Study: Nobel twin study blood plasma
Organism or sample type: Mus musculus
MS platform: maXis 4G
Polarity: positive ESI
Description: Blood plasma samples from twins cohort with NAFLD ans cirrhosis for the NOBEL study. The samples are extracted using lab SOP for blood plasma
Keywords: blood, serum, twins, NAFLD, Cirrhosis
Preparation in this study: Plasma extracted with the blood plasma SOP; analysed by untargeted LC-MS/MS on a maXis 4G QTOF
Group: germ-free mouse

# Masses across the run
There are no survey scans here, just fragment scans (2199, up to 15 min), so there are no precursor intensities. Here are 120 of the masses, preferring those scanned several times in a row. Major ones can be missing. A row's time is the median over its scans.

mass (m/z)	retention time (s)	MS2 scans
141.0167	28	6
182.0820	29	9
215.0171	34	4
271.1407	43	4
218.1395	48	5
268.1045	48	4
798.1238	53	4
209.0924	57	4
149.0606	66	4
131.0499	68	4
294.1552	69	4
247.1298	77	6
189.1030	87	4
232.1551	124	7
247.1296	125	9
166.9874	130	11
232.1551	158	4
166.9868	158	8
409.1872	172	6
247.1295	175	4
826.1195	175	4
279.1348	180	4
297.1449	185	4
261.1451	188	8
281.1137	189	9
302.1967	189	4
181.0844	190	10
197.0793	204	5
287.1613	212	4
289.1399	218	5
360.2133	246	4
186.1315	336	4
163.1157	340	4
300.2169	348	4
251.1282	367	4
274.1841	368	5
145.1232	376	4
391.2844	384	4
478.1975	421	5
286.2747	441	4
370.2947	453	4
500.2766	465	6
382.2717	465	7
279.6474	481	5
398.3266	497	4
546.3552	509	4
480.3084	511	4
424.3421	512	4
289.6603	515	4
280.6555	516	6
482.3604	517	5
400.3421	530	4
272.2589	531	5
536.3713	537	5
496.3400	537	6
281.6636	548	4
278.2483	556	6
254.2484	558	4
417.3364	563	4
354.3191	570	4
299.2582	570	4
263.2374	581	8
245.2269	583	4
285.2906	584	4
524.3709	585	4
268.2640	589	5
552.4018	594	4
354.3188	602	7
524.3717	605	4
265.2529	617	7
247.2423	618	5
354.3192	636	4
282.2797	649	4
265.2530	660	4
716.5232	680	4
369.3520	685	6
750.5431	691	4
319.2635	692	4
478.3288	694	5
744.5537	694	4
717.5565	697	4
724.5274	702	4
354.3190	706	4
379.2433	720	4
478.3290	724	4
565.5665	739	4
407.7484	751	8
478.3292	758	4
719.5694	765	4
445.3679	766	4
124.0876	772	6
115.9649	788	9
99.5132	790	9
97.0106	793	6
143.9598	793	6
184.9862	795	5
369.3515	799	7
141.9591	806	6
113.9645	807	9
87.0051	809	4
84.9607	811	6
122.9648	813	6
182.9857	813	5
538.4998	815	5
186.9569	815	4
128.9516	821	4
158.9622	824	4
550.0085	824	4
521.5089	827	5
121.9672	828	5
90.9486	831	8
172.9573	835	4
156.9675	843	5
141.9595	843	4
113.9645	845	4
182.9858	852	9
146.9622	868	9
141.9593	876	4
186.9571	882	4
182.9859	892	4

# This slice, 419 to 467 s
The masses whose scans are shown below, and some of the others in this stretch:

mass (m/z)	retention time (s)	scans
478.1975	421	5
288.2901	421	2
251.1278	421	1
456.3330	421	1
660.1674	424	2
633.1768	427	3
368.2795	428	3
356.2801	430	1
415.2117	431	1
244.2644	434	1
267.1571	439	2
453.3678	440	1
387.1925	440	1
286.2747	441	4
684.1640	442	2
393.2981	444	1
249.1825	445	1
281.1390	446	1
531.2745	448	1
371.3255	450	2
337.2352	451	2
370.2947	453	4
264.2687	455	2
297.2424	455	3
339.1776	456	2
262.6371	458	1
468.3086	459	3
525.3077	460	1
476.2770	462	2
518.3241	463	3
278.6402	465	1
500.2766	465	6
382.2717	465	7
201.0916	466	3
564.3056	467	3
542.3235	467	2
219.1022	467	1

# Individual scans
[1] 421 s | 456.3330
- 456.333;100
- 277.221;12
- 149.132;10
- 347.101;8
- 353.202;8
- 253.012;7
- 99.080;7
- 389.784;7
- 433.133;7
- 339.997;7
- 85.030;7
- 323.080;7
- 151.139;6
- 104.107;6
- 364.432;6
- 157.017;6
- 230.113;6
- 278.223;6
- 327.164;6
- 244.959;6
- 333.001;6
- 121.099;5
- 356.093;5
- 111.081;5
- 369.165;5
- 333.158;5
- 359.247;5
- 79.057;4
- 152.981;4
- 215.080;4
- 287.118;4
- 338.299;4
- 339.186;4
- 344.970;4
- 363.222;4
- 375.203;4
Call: Lipid: CAR 18:2;O2 (C25H45NO6, [M+H]+).
Annotated peaks: m/z 456.333 C25H46NO6+ (precursor); m/z 359.247 C19H35O6+ loss of C6H11N; m/z 215.080 C9H13NO5+•; m/z 111.081 C7H11O+; m/z 104.107 C5H14NO+; m/z 99.080 C6H11O+; m/z 85.030 C4H5O2+

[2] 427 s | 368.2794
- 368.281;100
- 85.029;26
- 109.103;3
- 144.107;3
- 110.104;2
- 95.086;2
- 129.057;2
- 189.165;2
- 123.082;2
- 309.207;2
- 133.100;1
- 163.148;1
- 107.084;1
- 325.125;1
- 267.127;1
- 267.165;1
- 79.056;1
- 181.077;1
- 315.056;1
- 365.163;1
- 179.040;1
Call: Composition C21H38NO4+; not identified further. (p = 0.96). Class: Fatty Acyls.
Annotated peaks: m/z 368.281 C21H38NO4+ (precursor); m/z 309.207 C18H29O4+ loss of C3H9N; m/z 189.165 C14H21+; m/z 163.148 C12H19+; m/z 123.082 C8H11O+; m/z 95.086 C7H11+; m/z 85.029 C4H5O2+

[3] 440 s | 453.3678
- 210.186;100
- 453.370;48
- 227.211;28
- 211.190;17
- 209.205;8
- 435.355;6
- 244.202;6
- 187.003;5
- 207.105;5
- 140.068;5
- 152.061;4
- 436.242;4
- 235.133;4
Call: Tentative formulas, best first: C26H49N2O4+ 0.80. Top candidate: [M+H]+ of C26H48N2O4. Under C26H49N2O4+: fragments: 235.133 C14H19O3+, 210.186 C13H24NO+. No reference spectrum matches.

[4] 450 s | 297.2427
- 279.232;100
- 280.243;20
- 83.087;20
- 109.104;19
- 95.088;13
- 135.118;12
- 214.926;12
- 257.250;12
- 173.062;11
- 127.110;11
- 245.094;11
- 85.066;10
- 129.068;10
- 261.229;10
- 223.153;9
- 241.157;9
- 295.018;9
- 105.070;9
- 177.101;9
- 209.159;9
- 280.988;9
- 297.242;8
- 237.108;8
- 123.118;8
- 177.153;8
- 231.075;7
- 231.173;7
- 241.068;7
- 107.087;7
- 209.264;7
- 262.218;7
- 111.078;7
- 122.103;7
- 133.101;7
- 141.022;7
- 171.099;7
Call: Composition C18H33O3+; not identified further. (p = 1.00).
Annotated peaks: m/z 297.242 C18H33O3+ (precursor); m/z 279.232 C18H31O2+ loss of H2O; m/z 135.118 C10H15+; m/z 133.101 C10H13+; m/z 123.118 C9H15+; m/z 105.070 C8H9+; m/z 85.066 C5H9O+; m/z 83.087 C6H11+

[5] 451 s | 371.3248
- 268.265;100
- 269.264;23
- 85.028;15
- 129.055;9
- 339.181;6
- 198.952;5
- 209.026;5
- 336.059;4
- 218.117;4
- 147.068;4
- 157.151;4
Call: Composition C21H43N2O3+; not identified further. (p = 0.96). Class: Carboxylic acids and derivatives. A better scan would help confirm this.
Annotated peaks: m/z 268.265 C17H34NO+; m/z 129.055 C6H9O3+; m/z 85.028 C4H5O2+

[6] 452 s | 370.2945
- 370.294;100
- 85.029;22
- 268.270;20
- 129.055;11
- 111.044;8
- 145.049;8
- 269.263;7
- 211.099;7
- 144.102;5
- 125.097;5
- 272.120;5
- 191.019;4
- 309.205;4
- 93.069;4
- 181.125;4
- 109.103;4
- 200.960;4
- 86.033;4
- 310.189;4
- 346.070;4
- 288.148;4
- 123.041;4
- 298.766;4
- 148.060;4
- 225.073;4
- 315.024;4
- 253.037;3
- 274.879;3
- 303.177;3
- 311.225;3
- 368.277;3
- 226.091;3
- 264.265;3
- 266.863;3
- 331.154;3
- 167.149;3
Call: [M+H]+ of CAR 14:1, C21H39NO4 (rule-based lipid annotation). Double-bond position and branching are not determined.
Annotated peaks: m/z 370.294 C21H40NO4+ (precursor); m/z 311.225 C18H31O4+ loss of C3H9N; m/z 148.060 C5H10NO4+; m/z 144.102 C7H14NO2+; m/z 129.055 C6H9O3+; m/z 125.097 C8H13O+; m/z 111.044 C6H7O2+; m/z 85.029 C4H5O2+

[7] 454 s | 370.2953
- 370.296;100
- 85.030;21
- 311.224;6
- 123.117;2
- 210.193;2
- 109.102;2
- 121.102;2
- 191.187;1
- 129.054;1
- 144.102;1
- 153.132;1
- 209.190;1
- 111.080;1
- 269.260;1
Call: Level 3: CAR 14:1 | C21H39NO4 | [M+H]+.
Annotated peaks: m/z 370.296 C21H40NO4+ (precursor); m/z 311.224 C18H31O4+ loss of C3H9N; m/z 209.190 C14H25O+; m/z 144.102 C7H14NO2+; m/z 129.054 C6H9O3+; m/z 123.117 C9H15+; m/z 121.102 C9H13+; m/z 109.102 C8H13+; m/z 85.030 C4H5O2+

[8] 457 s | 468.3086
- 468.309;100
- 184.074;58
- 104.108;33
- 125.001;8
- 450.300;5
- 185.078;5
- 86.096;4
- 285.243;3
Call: [M+H]+ of LPC 14:0, C22H46NO7P (rule-based lipid annotation). The spectrum gives chain length, not branching or attachment site.
Annotated peaks: m/z 468.309 C22H47NO7P+ (precursor); m/z 450.300 C22H45NO6P+ loss of H2O; m/z 285.243 C17H33O3+; m/z 184.074 C5H15NO4P+; m/z 125.001 C2H6O4P+; m/z 104.108 C5H14NO+; m/z 86.096 C5H12N+

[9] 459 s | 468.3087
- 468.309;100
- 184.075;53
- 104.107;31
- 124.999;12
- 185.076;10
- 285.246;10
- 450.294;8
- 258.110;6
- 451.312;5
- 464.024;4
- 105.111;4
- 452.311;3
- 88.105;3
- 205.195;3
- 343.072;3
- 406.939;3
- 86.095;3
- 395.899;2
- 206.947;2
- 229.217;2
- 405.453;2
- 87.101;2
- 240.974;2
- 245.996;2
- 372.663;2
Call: Fragments are those of a lysophosphatidylcholine. Mass fits LPC 14:0, C22H46NO7P, as [M+H]+.
Annotated peaks: m/z 468.309 C22H47NO7P+ (precursor); m/z 285.246 C20H31N+•; m/z 229.217 C14H29O2+; m/z 184.075 C5H15NO4P+; m/z 104.107 C5H14NO+

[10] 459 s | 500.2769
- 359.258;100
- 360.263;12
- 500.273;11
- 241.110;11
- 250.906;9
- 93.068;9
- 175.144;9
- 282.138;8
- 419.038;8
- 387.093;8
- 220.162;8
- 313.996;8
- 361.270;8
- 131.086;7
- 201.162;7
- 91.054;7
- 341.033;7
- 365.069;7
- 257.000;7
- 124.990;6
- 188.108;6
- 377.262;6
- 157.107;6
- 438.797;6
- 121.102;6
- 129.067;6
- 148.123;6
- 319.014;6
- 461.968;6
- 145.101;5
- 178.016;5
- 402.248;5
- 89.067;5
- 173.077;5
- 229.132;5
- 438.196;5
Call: lysophosphatidylethanolamine; LPE 20:5; C25H42NO7P; [M+H]+.
Annotated peaks: m/z 188.108 C12H14NO+; m/z 145.101 C11H13+; m/z 131.086 C10H11+; m/z 121.102 C9H13+; m/z 91.054 C7H7+

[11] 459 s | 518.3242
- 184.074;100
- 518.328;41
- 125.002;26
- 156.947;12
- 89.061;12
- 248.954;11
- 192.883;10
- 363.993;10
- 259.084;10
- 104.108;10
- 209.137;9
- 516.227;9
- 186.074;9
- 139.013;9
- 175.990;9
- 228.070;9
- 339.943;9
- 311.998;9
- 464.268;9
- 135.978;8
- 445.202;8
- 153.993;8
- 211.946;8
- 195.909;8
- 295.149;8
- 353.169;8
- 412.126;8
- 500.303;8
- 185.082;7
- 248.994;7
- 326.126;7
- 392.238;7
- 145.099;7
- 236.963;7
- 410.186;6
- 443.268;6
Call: lysophosphatidylcholine; LPC 18:3; C26H48NO7P; [M+H]+. The chain is known only by its carbons and double bonds.
Annotated peaks: m/z 518.328 C26H49NO7P+ (precursor); m/z 185.082 C9H13O4+; m/z 184.074 C5H15NO4P+; m/z 104.108 C5H14NO+

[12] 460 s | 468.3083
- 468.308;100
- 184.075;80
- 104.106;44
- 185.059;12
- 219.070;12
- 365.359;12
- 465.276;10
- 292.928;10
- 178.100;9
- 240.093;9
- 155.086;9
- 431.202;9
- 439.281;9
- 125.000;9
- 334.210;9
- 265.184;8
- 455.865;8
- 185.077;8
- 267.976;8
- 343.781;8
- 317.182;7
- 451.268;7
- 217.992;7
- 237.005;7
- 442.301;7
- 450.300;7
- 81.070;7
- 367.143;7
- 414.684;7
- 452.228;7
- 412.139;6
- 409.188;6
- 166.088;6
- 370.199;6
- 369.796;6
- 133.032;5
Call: LPC 14:0, C22H46NO7P, [M+H]+; lysophosphatidylcholine by its class-specific fragments.
Annotated peaks: m/z 468.308 C22H47NO7P+ (precursor); m/z 450.300 C22H45NO6P+ loss of H2O; m/z 240.093 C12H17O3P+•; m/z 185.059 C5H14O5P+; m/z 184.075 C5H15NO4P+; m/z 166.088 C9H12NO2+; m/z 155.086 C12H11+; m/z 125.000 C2H6O4P+; m/z 81.070 C6H9+

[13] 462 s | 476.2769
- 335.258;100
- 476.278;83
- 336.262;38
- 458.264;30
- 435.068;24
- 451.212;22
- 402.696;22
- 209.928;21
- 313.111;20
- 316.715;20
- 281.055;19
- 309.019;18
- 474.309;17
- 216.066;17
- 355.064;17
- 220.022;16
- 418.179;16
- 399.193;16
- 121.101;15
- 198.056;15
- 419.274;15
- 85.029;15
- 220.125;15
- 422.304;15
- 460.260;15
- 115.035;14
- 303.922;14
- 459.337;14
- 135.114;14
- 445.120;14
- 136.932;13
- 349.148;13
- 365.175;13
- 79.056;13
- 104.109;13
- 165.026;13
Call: LPE 18:3, C23H42NO7P, [M+H]+; lysophosphatidylethanolamine by its class-specific fragments. The chain is known only by its carbons and double bonds.
Annotated peaks: m/z 476.278 C23H43NO7P+ (precursor); m/z 460.260 C23H41O7P+•; m/z 399.193 C20H32O6P+; m/z 365.175 C16H30O7P+; m/z 216.066 C12H10NO3+; m/z 198.056 C12H8NO2+; m/z 121.101 C9H13+; m/z 85.029 C4H5O2+; m/z 79.056 C6H7+

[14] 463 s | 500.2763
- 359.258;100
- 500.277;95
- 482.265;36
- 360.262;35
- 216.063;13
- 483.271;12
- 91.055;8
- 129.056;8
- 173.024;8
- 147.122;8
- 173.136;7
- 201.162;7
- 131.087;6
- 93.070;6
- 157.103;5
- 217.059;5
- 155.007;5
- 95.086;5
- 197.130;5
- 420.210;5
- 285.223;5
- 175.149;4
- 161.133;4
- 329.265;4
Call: Lipid: LPE 20:5 (C25H42NO7P, [M+H]+). The chain is known only by its carbons and double bonds.
Annotated peaks: m/z 359.258 C23H35O3+; m/z 285.223 C20H29O+; m/z 216.063 C5H15NO6P+; m/z 197.130 C8H22O3P+; m/z 175.149 C13H19+; m/z 161.133 C12H17+; m/z 131.087 C10H11+; m/z 129.056 C6H9O3+; m/z 95.086 C7H11+; m/z 93.070 C7H9+; m/z 91.055 C7H7+

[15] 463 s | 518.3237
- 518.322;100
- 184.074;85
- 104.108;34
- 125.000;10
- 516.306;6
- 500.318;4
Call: Level 3: LPC 18:3 | C26H48NO7P | [M+H]+.
Annotated peaks: m/z 518.322 C26H49NO7P+ (precursor); m/z 500.318 C26H47NO6P+ loss of H2O; m/z 184.074 C5H15NO4P+; m/z 125.000 C2H6O4P+; m/z 104.108 C5H14NO+

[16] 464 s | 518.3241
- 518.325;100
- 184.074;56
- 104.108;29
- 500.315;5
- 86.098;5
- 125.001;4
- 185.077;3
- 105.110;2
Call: [M+H]+ of LPC 18:3, C26H48NO7P (rule-based lipid annotation).
Annotated peaks: m/z 518.325 C26H49NO7P+ (precursor); m/z 500.315 C26H47NO6P+ loss of H2O; m/z 184.074 C5H15NO4P+; m/z 125.001 C2H6O4P+; m/z 104.108 C5H14NO+

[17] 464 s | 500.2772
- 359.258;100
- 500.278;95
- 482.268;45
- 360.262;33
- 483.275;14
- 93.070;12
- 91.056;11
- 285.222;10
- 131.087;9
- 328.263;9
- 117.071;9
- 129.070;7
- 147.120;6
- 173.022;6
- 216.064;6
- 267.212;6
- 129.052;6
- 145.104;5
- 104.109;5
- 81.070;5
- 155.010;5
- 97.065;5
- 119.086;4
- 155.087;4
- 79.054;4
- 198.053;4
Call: LPE 20:5, C25H42NO7P, [M+H]+; lysophosphatidylethanolamine by its class-specific fragments. Double-bond position and branching are not determined.
Annotated peaks: m/z 500.278 C25H43NO7P+ (precursor); m/z 483.275 C25H42NO6P+•; m/z 482.268 C25H41NO6P+ loss of H2O; m/z 359.258 C23H35O3+; m/z 285.222 C20H29O+; m/z 267.212 C20H27+; m/z 216.064 C5H15NO6P+; m/z 198.053 C5H13NO5P+; m/z 173.022 C3H10O6P+; m/z 155.087 C12H11+; m/z 131.087 C10H11+; m/z 129.070 C10H9+; m/z 119.086 C9H11+; m/z 117.071 C9H9+; m/z 97.065 C6H9O+; m/z 93.070 C7H9+; m/z 91.056 C7H7+; m/z 81.070 C6H9+; m/z 79.054 C6H7+

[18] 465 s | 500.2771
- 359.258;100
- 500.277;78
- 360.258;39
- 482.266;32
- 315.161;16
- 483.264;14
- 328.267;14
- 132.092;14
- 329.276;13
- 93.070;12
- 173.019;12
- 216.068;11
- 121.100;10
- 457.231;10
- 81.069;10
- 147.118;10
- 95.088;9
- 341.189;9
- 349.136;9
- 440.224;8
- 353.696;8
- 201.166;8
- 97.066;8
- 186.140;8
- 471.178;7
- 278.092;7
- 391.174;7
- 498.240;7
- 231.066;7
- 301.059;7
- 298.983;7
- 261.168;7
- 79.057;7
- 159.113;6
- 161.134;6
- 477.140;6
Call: LPE 20:5, C25H42NO7P, [M+H]+; lysophosphatidylethanolamine by its class-specific fragments.
Annotated peaks: m/z 500.277 C25H43NO7P+ (precursor); m/z 440.224 C22H35NO6P+ loss of C3H8O; m/z 341.189 C18H30O4P+; m/z 328.267 C22H34NO+; m/z 315.161 C15H26NO4P+•; m/z 231.066 C13H11O4+; m/z 216.068 C12H10NO3+; m/z 161.134 C12H17+; m/z 147.118 C11H15+; m/z 97.066 C6H9O+; m/z 93.070 C7H9+; m/z 81.069 C6H9+

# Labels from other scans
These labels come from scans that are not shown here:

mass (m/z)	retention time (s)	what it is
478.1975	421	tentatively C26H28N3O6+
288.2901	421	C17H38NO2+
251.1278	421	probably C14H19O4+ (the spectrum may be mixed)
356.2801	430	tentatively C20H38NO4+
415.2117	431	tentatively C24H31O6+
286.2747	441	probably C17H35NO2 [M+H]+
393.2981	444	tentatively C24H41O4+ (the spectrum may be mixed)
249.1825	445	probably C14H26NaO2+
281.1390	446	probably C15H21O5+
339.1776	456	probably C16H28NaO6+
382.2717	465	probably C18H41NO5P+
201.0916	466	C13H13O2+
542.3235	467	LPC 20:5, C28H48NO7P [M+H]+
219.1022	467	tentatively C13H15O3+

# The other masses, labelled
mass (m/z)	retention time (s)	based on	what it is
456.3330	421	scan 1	CAR 18:2;O2, C25H45NO6 [M+H]+
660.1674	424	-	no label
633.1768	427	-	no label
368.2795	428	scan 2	C21H38NO4+
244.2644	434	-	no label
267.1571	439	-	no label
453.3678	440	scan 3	no label
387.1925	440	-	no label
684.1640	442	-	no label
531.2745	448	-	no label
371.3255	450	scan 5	probably C21H43N2O3+
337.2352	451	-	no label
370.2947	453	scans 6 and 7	CAR 14:1, C21H39NO4 [M+H]+
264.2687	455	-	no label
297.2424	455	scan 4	C18H33O3+
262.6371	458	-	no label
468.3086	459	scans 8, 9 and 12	LPC 14:0, C22H46NO7P [M+H]+
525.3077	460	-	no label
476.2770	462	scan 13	LPE 18:3, C23H42NO7P [M+H]+
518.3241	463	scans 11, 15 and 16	LPC 18:3, C26H48NO7P [M+H]+
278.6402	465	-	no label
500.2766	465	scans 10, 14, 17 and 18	LPE 20:5, C25H42NO7P [M+H]+
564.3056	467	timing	probably [M+Na]+ of the molecule that gives 542.3235 (LPC 20:5)

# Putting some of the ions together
- At 467 s, 2 masses probably come from one molecule, LPC 20:5 (C28H48NO7P): 542.3235 [M+H]+ and 564.3056 [M+Na]+.